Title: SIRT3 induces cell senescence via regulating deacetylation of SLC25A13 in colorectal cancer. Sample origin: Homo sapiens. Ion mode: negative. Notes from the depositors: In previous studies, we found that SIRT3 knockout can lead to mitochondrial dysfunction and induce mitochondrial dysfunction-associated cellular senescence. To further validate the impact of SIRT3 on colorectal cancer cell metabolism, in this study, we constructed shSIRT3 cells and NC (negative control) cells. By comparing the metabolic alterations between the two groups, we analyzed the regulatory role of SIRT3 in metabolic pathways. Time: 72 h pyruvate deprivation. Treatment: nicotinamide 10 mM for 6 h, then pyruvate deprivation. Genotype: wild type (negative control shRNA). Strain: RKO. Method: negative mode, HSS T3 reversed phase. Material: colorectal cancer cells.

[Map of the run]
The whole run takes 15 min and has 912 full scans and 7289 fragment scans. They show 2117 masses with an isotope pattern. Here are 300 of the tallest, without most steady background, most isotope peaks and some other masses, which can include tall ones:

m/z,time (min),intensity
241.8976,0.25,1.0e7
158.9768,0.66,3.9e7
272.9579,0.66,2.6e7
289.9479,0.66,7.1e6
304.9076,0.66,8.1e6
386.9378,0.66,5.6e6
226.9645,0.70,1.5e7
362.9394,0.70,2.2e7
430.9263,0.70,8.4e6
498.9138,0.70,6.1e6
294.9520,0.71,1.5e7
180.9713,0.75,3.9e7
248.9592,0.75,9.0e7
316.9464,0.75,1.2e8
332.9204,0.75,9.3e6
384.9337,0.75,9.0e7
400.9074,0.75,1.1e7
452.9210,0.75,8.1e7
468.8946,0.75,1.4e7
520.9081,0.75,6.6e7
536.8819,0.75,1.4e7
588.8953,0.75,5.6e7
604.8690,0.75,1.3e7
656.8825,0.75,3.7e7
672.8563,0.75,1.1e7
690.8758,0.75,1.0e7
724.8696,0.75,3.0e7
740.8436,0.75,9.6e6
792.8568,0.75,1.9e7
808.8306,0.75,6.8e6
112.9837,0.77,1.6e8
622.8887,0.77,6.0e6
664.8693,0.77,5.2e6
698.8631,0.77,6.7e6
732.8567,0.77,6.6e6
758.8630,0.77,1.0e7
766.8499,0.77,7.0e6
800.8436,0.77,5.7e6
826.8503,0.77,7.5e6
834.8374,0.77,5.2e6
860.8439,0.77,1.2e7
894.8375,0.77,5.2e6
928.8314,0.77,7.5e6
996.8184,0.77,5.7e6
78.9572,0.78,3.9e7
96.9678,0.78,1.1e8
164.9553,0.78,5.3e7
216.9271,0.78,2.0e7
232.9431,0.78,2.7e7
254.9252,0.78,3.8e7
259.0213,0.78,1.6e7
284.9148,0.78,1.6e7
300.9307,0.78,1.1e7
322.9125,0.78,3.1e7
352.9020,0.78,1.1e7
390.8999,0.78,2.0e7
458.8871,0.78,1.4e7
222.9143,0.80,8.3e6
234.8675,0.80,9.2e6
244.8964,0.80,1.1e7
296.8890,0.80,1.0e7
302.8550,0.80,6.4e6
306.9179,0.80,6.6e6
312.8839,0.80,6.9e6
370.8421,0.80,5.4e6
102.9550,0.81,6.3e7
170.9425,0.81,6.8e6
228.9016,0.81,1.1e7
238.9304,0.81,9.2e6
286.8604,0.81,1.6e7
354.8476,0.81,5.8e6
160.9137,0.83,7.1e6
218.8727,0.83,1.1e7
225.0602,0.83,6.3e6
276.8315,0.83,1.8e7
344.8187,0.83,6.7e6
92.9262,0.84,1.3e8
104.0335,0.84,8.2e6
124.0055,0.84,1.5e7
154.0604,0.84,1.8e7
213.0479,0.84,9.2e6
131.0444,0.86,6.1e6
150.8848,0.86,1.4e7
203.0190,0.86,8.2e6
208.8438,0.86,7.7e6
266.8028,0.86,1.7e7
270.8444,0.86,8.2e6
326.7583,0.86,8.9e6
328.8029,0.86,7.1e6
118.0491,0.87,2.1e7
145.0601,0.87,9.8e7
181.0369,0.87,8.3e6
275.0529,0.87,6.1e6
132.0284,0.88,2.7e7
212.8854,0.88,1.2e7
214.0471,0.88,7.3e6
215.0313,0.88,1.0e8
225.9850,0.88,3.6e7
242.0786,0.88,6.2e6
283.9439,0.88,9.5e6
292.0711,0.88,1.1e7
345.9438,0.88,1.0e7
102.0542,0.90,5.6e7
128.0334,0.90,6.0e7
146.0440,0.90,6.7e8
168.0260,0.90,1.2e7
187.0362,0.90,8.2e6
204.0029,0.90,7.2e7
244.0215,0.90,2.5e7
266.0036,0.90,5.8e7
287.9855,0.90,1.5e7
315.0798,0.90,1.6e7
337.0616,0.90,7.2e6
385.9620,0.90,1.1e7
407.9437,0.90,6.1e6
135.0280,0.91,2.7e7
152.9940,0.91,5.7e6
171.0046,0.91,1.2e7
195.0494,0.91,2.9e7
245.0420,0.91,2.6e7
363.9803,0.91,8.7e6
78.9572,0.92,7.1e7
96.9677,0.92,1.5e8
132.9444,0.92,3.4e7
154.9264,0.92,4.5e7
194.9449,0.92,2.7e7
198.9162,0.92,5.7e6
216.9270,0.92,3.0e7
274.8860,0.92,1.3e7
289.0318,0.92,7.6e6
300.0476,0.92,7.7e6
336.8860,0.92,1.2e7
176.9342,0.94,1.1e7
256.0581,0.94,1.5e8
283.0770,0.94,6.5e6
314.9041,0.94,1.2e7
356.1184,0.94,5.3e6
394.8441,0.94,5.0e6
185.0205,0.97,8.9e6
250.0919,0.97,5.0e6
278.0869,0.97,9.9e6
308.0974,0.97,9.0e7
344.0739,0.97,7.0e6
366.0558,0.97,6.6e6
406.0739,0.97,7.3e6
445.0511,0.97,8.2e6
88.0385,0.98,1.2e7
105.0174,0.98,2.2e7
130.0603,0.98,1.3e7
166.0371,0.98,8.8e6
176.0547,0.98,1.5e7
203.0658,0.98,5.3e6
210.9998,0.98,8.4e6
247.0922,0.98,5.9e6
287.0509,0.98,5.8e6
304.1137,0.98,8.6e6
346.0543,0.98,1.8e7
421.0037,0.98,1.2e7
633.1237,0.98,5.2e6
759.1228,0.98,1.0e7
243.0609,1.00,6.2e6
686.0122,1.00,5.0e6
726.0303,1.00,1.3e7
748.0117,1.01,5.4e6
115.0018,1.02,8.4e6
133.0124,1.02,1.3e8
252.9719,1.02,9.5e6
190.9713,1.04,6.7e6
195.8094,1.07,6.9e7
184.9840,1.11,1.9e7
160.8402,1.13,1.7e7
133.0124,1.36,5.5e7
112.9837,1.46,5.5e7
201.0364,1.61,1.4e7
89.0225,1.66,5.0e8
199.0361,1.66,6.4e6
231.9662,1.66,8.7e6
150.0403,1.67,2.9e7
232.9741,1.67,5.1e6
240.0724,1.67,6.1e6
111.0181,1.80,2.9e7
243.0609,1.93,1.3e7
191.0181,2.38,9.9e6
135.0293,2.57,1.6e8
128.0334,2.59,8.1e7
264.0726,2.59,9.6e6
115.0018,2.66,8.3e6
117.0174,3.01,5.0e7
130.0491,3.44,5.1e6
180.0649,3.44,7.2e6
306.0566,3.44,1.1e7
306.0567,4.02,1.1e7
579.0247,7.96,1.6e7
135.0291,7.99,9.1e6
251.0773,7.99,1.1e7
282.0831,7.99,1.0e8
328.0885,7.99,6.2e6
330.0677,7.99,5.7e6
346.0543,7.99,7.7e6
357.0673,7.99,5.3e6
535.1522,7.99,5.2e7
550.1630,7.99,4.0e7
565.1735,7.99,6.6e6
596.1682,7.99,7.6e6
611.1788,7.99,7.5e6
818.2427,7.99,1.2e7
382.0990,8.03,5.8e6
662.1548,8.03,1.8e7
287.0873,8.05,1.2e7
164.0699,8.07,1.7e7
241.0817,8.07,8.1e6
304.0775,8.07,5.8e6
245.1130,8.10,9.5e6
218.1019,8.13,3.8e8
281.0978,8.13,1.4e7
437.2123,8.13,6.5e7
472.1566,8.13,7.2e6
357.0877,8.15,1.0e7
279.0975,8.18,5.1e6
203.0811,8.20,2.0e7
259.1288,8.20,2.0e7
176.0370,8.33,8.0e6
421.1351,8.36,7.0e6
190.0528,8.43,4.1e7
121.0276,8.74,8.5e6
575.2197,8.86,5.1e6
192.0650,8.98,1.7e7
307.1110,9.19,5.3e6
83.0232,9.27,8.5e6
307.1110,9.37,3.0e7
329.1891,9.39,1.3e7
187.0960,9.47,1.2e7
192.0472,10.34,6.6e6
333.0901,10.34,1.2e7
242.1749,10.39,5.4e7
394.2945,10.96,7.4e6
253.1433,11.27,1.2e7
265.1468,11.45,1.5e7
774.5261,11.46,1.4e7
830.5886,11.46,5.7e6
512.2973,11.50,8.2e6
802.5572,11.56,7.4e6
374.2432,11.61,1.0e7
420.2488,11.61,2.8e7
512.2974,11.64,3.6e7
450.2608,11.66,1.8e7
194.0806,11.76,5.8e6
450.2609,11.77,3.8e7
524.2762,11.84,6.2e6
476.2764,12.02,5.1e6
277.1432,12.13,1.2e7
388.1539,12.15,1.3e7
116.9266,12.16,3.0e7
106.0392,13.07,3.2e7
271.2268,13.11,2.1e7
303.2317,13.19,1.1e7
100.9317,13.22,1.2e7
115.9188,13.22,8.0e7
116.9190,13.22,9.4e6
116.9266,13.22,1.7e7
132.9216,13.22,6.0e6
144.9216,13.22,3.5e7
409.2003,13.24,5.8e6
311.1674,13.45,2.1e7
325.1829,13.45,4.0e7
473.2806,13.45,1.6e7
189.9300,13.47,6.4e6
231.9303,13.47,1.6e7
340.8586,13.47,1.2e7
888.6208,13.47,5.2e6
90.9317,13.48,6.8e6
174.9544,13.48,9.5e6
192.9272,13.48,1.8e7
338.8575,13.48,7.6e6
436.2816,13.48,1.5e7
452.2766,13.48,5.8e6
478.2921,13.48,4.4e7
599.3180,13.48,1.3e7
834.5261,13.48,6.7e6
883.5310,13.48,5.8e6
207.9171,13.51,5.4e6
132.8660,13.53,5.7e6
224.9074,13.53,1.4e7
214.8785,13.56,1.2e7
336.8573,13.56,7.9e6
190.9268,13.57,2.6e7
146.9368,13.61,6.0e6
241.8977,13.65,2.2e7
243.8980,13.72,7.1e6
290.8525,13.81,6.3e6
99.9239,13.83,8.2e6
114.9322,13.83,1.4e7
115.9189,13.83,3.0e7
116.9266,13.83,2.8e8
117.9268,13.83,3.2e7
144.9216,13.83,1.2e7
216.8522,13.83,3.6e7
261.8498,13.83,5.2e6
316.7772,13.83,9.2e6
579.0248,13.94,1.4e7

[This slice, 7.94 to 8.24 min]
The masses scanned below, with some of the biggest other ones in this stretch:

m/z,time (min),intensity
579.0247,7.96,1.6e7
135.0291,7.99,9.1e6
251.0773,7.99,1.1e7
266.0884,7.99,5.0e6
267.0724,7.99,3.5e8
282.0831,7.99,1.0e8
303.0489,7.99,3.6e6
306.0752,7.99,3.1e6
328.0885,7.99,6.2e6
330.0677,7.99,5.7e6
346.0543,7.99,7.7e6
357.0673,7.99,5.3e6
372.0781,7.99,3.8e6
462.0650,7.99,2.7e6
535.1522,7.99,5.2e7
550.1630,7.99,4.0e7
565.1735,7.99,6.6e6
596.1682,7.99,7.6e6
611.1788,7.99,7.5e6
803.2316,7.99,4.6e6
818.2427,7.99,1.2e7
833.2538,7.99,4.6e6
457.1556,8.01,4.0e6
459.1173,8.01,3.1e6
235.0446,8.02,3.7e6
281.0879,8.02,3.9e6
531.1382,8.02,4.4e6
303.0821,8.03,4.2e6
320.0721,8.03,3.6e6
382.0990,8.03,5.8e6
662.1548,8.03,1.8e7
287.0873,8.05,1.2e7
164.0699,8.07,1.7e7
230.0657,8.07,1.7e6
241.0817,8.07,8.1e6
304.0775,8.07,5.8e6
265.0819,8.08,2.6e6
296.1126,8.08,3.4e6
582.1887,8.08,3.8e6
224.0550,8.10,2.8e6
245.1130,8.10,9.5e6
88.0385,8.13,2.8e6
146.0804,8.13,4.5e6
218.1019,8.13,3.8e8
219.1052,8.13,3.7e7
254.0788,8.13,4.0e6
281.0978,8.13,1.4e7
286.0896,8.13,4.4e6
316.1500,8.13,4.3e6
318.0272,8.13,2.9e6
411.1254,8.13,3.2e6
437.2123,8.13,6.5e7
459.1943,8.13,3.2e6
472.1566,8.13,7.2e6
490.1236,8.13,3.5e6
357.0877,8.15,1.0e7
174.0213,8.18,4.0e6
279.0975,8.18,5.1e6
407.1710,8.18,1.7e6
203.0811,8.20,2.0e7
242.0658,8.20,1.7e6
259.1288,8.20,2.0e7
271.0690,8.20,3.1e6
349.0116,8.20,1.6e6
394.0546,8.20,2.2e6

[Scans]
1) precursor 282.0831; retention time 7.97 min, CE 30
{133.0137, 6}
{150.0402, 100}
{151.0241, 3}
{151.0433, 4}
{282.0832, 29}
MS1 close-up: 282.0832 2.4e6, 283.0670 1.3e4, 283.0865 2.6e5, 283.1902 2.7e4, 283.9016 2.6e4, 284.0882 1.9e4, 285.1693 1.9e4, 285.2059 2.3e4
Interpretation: Neutral losses: C5H8O4 to 150.0402. Likely Guanosine, Nc1nc2c(ncn2C2OC(CO)C(O)C2O)c(=O)[nH]1 or a close isomer (C10H13N5O5, [M-H]-).
Candidates for C10H13N5O5 [M-H]-, with the chance of each:
  Guanosine, Nc1nc2c(ncn2C2OC(CO)C(O)C2O)c(=O)[nH]1: 0.33
  Crotonoside, Nc1nc(O)nc2c1ncn2C1OC(CO)C(O)C1O: 0.06
  other: 0.61

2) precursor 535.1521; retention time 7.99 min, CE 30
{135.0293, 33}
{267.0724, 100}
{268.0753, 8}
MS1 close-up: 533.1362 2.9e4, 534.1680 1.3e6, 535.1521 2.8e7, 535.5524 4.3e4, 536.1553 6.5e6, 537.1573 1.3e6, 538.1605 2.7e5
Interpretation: The ion is C20H23N8O10-.

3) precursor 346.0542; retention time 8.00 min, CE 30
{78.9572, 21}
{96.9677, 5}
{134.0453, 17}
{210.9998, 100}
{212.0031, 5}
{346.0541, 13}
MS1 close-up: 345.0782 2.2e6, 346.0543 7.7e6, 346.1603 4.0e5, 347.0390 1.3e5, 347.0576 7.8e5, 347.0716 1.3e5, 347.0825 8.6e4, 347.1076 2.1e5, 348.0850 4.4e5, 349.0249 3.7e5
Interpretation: [M-H]- of C10H14N5O7P: 3'-AMP, Nc1ncnc2c1ncn2C1OC(CO)C(OP(=O)(O)O)C1O, or an isomer much like it. Likely class: Purine nucleotides.

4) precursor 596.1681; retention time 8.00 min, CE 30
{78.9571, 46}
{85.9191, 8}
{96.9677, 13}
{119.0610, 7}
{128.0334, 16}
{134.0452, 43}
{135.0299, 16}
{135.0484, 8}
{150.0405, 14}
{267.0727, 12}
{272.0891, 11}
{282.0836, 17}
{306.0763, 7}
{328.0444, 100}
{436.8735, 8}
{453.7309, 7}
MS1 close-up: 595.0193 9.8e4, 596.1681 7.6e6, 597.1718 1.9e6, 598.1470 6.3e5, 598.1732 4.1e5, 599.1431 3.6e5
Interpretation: Not annotated.

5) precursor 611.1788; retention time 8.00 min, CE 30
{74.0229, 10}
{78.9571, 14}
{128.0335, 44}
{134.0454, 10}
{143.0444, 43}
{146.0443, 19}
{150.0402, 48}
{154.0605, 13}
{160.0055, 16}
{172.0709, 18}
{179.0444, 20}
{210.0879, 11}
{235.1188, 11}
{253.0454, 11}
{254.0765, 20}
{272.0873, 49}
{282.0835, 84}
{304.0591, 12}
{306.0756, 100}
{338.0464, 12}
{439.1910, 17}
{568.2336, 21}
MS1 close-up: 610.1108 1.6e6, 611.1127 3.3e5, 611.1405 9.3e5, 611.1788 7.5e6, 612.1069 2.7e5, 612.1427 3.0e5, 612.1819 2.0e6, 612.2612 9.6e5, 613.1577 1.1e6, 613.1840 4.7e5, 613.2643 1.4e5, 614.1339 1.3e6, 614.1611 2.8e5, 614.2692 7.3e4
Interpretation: The ion is C21H27N10O12-. Another ion of the same compound would help confirm this.

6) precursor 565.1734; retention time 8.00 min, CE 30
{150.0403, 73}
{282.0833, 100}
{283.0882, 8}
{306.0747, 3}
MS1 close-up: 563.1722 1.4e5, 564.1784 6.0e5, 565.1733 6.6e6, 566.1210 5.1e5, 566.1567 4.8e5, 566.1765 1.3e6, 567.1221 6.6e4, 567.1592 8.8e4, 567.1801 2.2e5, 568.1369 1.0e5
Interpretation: Appears at about the same time as scan 1, and the two masses fit one molecule, C10H13N5O5, as [M-H]- there and [2M-H]- here. The ion is then C20H25N10O10-.

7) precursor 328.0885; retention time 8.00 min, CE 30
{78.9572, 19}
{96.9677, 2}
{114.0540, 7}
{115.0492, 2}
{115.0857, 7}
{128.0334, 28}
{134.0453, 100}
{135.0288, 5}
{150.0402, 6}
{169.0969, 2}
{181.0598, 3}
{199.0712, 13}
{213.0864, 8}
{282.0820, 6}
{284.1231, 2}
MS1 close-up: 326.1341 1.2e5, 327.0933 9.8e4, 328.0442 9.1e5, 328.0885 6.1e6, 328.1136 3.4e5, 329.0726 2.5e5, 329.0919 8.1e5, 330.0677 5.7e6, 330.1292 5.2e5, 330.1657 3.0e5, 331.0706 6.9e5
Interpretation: Comes out with scan 1, and the two masses fit one molecule, C10H13N5O5, as [M-H]- there and [M+HCOO]- here. So this ion is probably C11H14N5O7-.

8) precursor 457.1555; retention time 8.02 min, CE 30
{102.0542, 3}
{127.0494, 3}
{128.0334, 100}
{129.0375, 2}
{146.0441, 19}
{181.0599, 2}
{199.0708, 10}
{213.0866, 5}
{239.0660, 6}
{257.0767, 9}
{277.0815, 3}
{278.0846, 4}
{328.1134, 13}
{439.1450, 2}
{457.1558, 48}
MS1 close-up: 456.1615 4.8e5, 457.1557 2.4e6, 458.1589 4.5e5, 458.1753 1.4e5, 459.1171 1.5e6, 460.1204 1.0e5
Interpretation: Peaks explained: 328.1134 C13H18N3O7-, 146.0441 C5H8NO4-. Ion C18H25N4O10-, likely [M-H]- of C18H26N4O10; structure open.
Candidates for C18H26N4O10 [M-H]-, with the chance of each:
  CC(NC(=O)C1CCC(=O)N1)C(=O)NC(CCC(=O)O)C(=O)NC(CCC(=O)O)C(=O)O (in silico): 0.20
  other: 0.80

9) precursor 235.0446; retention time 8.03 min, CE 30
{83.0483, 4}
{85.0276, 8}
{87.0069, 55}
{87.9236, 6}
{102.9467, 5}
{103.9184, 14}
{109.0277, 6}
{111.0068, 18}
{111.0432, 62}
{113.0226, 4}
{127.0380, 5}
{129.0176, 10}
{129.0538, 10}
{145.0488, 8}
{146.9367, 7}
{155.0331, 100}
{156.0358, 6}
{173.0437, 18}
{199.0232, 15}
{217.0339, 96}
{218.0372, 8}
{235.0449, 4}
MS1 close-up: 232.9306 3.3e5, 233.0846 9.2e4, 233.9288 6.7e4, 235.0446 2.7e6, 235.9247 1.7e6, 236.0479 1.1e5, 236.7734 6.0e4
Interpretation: Assigned product ions: 217.0339 C8H9O7-, 173.0437 C7H9O5-, 155.0331 C7H7O4-. The ion is C8H11O8-.

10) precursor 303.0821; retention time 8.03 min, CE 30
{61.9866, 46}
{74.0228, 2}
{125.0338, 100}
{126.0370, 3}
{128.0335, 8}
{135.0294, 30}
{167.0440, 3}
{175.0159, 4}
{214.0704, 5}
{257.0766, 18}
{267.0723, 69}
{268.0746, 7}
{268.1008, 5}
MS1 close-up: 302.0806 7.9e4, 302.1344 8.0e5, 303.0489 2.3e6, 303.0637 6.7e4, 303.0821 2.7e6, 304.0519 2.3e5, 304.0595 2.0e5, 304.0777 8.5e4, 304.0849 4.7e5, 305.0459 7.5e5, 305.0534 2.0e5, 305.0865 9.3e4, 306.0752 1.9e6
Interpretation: Peaks explained: 257.0766 C10H13N2O6-, 214.0704 C9H12NO5-, 135.0294 C4H7O5-, 128.0335 C5H6NO3-, 125.0338 C5H5N2O2-. The ion is C11H15N2O8-.

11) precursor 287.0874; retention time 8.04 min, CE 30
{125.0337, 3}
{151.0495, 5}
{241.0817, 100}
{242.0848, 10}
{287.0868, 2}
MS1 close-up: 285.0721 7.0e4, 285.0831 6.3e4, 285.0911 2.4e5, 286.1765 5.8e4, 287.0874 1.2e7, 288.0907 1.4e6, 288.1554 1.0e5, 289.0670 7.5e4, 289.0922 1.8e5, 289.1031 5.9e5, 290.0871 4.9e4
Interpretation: Assigned ions: 241.0817 C10H13N2O5-, 151.0495 C7H7N2O2-. The ion is C11H15N2O7-.

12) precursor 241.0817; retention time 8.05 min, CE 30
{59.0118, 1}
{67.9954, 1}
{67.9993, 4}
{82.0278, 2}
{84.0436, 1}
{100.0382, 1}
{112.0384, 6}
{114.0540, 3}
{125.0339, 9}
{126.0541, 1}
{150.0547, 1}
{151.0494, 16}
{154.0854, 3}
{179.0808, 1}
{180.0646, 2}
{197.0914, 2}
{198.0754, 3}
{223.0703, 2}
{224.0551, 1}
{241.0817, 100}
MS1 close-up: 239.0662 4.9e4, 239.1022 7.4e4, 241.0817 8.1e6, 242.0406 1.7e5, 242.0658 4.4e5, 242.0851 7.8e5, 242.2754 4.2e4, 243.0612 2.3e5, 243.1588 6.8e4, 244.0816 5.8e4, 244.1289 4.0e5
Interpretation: Appears at about the same time as scan 11, and together they fit one molecule, C10H14N2O5, as [M+HCOO]- there and [M-H]- here. That would make the ion C10H13N2O5-.

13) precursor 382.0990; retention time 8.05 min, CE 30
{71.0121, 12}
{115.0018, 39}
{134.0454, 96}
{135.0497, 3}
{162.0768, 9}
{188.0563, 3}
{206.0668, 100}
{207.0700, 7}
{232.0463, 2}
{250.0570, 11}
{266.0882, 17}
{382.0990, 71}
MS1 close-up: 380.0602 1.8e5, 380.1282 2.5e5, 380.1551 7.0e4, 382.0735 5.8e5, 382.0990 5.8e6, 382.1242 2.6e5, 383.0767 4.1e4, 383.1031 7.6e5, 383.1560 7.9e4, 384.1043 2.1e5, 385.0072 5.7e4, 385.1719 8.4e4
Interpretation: Assigned ions: 266.0882 C10H12N5O4-, 250.0570 C9H8N5O4-, 206.0668 C8H8N5O2-. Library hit: S-N6-succinyladenosine; C14H17N5O8; [M-H]-; O=C(O)CC(Nc1ncnc2c1ncn2C1OC(CO)C(O)C1O)C(=O)O. No standard was run, so an isomer is possible.

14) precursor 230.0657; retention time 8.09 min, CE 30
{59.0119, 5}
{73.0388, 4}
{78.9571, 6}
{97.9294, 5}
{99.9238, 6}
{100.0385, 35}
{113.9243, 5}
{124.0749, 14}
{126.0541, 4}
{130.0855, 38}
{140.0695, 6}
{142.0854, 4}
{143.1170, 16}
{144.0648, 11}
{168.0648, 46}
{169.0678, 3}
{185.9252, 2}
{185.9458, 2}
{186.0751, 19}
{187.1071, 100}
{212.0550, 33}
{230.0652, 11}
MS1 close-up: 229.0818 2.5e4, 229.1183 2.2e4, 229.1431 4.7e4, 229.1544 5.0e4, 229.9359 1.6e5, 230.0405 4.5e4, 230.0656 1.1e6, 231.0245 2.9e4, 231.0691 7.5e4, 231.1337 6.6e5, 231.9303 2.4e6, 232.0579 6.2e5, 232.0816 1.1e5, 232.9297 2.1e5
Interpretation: Neutral losses: H2O to 212.0550, CO2 to 186.0751, C3H2O3 to 144.0648. Assigned product ions: 212.0550 C9H10NO5-, 186.0751 C8H12NO4-, 168.0648 C8H10NO3-, 130.0855 C6H12NO2-. Ion formula probably C9H12NO6-.

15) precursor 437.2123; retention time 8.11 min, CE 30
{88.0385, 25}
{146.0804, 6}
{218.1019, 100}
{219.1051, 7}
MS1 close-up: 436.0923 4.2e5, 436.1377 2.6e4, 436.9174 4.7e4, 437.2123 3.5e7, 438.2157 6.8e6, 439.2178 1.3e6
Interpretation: Fragment formulas: 218.1019 C9H16NO5-, 146.0804 C6H12NO3-. The ion is C18H33N2O10-. Likely class: Organooxygen compounds.

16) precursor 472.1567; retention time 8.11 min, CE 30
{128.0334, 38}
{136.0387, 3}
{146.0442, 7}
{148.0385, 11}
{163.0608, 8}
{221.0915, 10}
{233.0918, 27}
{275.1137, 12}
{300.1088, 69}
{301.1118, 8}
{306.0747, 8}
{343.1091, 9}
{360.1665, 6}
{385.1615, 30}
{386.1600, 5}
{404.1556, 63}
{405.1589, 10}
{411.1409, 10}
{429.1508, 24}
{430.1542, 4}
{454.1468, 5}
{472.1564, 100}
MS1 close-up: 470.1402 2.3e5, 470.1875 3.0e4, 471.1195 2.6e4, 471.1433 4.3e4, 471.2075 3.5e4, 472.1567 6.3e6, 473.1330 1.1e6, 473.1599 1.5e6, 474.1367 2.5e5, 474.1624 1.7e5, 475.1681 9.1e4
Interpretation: Assigned product ions: 429.1508 C19H21N6O6-, 404.1556 C18H22N5O6-, 385.1615 C18H21N6O4-, 300.1088 C14H14N5O3-, 275.1137 C13H15N4O3-, 233.0918 C12H13N2O3-. Ion C20H22N7O7-, likely [M-H]- of C20H23N7O7; structure open. Likely class: Carboxylic acids and derivatives.
Candidates for C20H23N7O7 [M-H]-, with the chance of each:
  N=c1nc(O)c2c([nH]1)N=CC(CNc1ccc(C(=O)NC(CCC(=O)O)C(=O)O)cc1)N2CO: 0.14
  CN1C(=O)c2nc(N)nc(=O)n2CC1CNc1ccc(C(=O)NC(CCC(=O)O)C(=O)O)cc1: 0.07
  Nc1nc(O)c2c(n1)NC(CNc1ccc(C(=O)NC(CCC(=O)O)C(=O)O)cc1)CN2C=O: 0.04
  other: 0.75

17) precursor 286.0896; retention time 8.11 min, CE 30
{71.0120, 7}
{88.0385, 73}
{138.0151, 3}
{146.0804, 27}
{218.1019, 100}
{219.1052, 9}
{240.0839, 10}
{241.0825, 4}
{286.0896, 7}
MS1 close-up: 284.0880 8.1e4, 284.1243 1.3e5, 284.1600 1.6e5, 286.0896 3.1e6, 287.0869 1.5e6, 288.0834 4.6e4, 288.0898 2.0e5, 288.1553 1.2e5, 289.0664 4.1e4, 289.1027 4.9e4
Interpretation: The ion is C10H17NNaO7-. Another ion of the same compound would help confirm this.

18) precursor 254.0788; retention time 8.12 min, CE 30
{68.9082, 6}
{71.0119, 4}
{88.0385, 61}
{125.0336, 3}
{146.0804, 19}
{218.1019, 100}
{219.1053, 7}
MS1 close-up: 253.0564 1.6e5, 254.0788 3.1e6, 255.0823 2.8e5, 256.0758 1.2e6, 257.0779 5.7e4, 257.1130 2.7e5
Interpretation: pantothenic acid, CC(C)(CO)C(O)C(=O)NCCC(=O)O; C9H17NO5, [M+Cl]-. No standard was run. Another ion of the same compound would help confirm this.

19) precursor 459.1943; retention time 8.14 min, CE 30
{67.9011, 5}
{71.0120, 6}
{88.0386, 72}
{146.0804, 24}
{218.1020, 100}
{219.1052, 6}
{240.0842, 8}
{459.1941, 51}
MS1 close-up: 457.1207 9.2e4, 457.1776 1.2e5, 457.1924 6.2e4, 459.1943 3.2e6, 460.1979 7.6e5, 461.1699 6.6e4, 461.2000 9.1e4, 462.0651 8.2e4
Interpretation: Comes out with scan 18, and together they fit one molecule, C9H17NO5, as [M+Cl]- there and [2M+Na-2H]- here. So this ion is probably C18H32N2NaO10-.

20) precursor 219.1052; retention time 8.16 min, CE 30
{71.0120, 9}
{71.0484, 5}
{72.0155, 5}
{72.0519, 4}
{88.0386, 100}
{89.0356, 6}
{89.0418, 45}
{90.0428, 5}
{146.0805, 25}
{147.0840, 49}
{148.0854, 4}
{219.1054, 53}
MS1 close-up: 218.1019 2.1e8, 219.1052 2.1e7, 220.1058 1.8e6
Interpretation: Ion formula probably C9H16NO5-. What was isolated is the M+1 isotope of that ion.

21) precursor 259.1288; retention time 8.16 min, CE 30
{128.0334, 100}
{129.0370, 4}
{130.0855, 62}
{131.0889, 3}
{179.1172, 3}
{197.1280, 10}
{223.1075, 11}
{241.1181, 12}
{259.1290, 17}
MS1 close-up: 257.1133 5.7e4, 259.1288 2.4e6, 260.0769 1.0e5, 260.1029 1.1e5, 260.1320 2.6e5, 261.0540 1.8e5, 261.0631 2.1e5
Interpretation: Neutral losses: H2O to 241.1181, 2 H2O to 223.1075, C5H7NO3 to 130.0855. The ion is C11H19N2O5-. A better scan would help confirm this.

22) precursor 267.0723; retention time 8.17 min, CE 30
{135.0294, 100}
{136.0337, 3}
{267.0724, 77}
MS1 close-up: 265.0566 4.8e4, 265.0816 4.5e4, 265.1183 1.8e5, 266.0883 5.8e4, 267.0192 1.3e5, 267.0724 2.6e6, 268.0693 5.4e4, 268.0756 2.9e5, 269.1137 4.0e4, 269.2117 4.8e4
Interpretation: Neutral losses: C5H8O4 to 135.0294. Likely Inosine, O=c1nc[nH]c2c1ncn2C1OC(CO)C(O)C1O (C10H12N4O5, [M-H]-).
Candidates for C10H12N4O5 [M-H]-, with the chance of each:
  Inosine, O=c1nc[nH]c2c1ncn2C1OC(CO)C(O)C1O: 0.74
  Allopurinol riboside, OCC1OC(n2ncc3c(O)ncnc32)C(O)C1O: 0.08
  2-(hydroxymethyl)-5-(7H-purin-6-yloxy)oxolane-3,4-diol, OCC1OC(Oc2ncnc3nc[nH]c23)C(O)C1O: 0.03
  other: 0.15

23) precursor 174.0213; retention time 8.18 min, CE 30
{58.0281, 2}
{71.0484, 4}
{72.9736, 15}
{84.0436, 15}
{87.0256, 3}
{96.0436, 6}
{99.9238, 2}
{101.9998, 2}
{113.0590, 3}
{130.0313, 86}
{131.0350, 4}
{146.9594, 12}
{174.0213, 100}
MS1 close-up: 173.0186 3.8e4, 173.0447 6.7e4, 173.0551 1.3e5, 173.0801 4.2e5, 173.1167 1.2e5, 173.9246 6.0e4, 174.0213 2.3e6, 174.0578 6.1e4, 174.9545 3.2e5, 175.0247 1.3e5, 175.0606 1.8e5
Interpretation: Neutral losses: CO2 to 130.0313. Ion formula probably C6H8NO3S-.

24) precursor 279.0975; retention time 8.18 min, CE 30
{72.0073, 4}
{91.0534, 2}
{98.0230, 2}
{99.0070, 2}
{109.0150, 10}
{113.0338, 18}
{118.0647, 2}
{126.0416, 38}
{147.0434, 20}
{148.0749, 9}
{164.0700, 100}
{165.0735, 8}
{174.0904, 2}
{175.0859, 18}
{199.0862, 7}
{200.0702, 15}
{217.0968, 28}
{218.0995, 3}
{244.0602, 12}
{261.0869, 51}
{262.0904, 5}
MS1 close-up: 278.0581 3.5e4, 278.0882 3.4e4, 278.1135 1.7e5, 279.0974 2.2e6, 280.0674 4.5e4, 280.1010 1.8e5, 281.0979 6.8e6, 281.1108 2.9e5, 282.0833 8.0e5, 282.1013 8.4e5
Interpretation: The precursor loses H2O (water) to 261.0869. C13H16N2O5, seen as [M-H]-. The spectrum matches Asp-Phe, NC(CC(=O)O)C(=O)NC(Cc1ccccc1)C(=O)O (MSI level 2).

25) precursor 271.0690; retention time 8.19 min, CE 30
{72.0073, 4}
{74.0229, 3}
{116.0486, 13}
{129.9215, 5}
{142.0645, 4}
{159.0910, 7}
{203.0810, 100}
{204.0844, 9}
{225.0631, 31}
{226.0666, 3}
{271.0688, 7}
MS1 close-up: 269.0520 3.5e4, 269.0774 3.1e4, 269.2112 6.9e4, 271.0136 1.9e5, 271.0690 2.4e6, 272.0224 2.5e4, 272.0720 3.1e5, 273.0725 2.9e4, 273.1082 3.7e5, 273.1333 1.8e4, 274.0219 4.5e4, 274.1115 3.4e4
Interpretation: The ion is C12H12N2NaO4-. Likely class: Indoles and derivatives. Another ion of the same compound would help confirm this.

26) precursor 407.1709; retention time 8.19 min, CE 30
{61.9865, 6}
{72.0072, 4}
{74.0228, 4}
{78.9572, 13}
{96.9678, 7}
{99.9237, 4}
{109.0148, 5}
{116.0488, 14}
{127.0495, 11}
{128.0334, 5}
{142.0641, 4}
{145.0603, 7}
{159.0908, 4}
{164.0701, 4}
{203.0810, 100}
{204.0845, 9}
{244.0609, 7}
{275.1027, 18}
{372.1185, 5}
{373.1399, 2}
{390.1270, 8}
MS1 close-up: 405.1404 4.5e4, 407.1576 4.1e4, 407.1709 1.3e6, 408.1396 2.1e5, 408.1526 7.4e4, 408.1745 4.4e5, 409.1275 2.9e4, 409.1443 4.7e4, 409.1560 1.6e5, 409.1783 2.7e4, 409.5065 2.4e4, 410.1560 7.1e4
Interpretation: Ion formula probably C22H23N4O4-. Another ion of the same compound would help confirm this.

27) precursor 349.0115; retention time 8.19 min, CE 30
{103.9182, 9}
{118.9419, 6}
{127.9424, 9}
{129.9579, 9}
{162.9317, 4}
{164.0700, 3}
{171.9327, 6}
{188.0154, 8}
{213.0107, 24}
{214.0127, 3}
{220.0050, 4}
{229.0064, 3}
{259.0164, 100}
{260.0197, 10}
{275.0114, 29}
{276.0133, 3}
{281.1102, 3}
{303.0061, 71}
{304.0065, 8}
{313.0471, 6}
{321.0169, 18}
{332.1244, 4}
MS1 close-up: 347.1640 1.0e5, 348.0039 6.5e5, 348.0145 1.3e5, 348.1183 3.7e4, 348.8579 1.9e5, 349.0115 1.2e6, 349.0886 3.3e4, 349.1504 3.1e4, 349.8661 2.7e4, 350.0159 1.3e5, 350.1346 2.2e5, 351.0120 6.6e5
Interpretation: Neutral losses: CO to 321.0169, CH2O2 to 303.0061, C2H2O3 to 275.0114. Ranked ion formulas (unconfirmed): C14H9N2O7S-, score 0.16.

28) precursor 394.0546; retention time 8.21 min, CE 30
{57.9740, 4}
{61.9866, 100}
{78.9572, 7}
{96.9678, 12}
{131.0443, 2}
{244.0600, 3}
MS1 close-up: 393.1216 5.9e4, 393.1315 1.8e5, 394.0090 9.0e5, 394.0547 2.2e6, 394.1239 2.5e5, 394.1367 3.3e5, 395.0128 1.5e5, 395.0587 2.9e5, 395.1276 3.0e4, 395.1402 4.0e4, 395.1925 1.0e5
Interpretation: Likely inorganic or metal-containing ion.

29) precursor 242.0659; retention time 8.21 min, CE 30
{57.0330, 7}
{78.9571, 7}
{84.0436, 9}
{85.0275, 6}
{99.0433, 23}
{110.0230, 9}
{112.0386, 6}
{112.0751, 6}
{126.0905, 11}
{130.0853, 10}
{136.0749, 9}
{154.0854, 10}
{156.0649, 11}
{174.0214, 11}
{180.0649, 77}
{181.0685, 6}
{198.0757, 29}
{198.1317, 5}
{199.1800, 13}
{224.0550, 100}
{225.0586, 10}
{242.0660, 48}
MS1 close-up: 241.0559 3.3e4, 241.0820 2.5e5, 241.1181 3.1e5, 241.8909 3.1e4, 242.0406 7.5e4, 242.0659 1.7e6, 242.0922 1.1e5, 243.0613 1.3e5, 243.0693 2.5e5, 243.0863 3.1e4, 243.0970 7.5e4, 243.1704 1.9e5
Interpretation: Neutral losses: H2O to 224.0550, CO2 to 198.0757, C3H2O3 to 156.0649. Fragments: 224.0550 C10H10NO5-, 180.0649 C9H10NO3-. Ion C10H12NO6-, likely [M-H]- of C10H13NO6; structure open.
Candidates for C10H13NO6 [M-H]-, with the chance of each:
  2-(3-methyl-2,5-dioxopyrrolidin-1-yl)pentanedioic acid, CC1CC(=O)N(C(CCC(=O)O)C(=O)O)C1=O: 0.12
  O=C(O)CCCC(C(=O)O)n1c(O)ccc1O (in silico): 0.11
  2-(2,4-dioxopyrrolidin-1-yl)hexanedioic acid, O=C(O)CCCC(C(=O)O)N1CC(=O)CC1=O: 0.10
  other: 0.67

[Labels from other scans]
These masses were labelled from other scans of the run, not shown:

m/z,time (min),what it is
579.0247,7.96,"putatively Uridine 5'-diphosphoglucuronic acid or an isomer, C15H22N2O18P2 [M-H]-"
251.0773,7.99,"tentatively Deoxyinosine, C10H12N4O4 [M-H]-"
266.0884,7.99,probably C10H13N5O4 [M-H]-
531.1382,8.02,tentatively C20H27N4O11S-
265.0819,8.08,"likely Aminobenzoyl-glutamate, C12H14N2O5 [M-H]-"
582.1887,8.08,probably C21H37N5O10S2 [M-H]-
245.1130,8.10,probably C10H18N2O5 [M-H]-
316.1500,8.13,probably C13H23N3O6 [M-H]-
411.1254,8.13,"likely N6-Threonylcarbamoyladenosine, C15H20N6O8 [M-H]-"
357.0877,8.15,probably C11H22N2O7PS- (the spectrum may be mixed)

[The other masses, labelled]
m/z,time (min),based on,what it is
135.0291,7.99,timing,probably an in-source fragment of the molecule that gives 267.0724 (likely Inosine)
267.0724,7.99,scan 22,"likely Inosine, C10H12N4O5 [M-H]-"
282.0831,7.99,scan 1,"likely Guanosine or an isomer, C10H13N5O5 [M-H]-"
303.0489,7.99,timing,probably [M+Cl]- of the molecule that gives 267.0724 (likely Inosine)
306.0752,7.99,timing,probably an in-source fragment of the molecule that gives 611.1788 (C21H27N10O12-)
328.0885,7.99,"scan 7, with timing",probably [M+HCOO]- of the molecule that gives 282.0831 (likely Guanosine or an isomer)
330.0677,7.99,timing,probably [M+NO3]- of the molecule that gives 267.0724 (likely Inosine)
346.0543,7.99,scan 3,"3'-AMP or an isomer, C10H14N5O7P [M-H]-"
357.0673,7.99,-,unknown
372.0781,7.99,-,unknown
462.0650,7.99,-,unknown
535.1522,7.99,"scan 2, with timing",probably [2M-H]- of the molecule that gives 267.0724 (likely Inosine)
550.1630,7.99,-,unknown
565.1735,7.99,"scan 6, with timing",probably [2M-H]- of the molecule that gives 282.0831 (likely Guanosine or an isomer)
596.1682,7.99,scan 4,unknown
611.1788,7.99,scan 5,probably C21H27N10O12-
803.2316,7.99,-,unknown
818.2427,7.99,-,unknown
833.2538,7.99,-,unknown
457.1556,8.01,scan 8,probably C18H26N4O10 [M-H]-
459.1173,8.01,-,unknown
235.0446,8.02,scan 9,C8H11O8-
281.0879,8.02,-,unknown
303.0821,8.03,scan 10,C11H15N2O8-
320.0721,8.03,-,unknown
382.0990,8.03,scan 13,"putatively S-N6-succinyladenosine, C14H17N5O8 [M-H]-"
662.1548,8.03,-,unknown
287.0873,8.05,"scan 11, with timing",probably [M+HCOO]- of the molecule that gives 241.0817 (C10H14N2O5)
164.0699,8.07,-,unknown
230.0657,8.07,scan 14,tentatively C9H12NO6-
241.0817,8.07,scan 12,probably C10H14N2O5 [M-H]-
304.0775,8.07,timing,probably [M+NO3]- of the molecule that gives 241.0817 (C10H14N2O5)
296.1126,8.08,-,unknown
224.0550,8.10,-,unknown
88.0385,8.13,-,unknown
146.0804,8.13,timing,probably an in-source fragment of the molecule that gives 254.0788 (likely pantothenic acid)
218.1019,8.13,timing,probably [M-H]- of the molecule that gives 254.0788 (likely pantothenic acid)
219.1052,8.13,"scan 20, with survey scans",probably an isotope peak of 218.1019
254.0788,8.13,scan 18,"likely pantothenic acid, C9H17NO5 [M+Cl]-"
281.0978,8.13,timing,probably [M+NO3]- of the molecule that gives 254.0788 (likely pantothenic acid)
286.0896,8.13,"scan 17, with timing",probably [M-H+HCOONa]- of the molecule that gives 254.0788 (likely pantothenic acid)
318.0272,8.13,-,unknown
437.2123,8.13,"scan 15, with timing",probably [2M-H]- of the molecule that gives 254.0788 (likely pantothenic acid)
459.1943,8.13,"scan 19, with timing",probably [2M+Na-2H]- of the molecule that gives 254.0788 (likely pantothenic acid)
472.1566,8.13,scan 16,probably C20H23N7O7 [M-H]-
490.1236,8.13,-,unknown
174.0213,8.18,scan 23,tentatively C6H8NO3S-
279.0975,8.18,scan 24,"putatively Asp-Phe, C13H16N2O5 [M-H]-"
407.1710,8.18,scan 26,tentatively C22H23N4O4-
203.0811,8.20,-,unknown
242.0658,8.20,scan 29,probably C10H13NO6 [M-H]-
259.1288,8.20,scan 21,probably C11H19N2O5-
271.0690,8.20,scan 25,probably C12H12N2NaO4-
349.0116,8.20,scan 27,unknown
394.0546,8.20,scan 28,probably an inorganic or metal-containing ion

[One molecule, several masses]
- At 7.99 min, 5 masses probably come from one molecule, likely Inosine (C10H12N4O5): 267.0724 [M-H]-, 303.0489 [M+Cl]-, 330.0677 [M+NO3]-, 535.1522 [2M-H]- and 135.0291 fragment.
- At 7.99 min, 3 masses probably come from one molecule, likely Guanosine or an isomer (C10H13N5O5): 282.0831 [M-H]-, 328.0885 [M+HCOO]- and 565.1735 [2M-H]-.
- At 8.07 min, 3 masses probably come from one molecule, C10H14N2O5: 241.0817 [M-H]-, 287.0873 [M+HCOO]- and 304.0775 [M+NO3]-.
- At 8.13 min, 7 masses probably come from one molecule, likely pantothenic acid (C9H17NO5): 254.0788 [M+Cl]-, 218.1019 [M-H]-, 281.0978 [M+NO3]-, 286.0896 [M-H+HCOONa]-, 437.2123 [2M-H]-, 459.1943 [2M+Na-2H]- and 146.0804 fragment.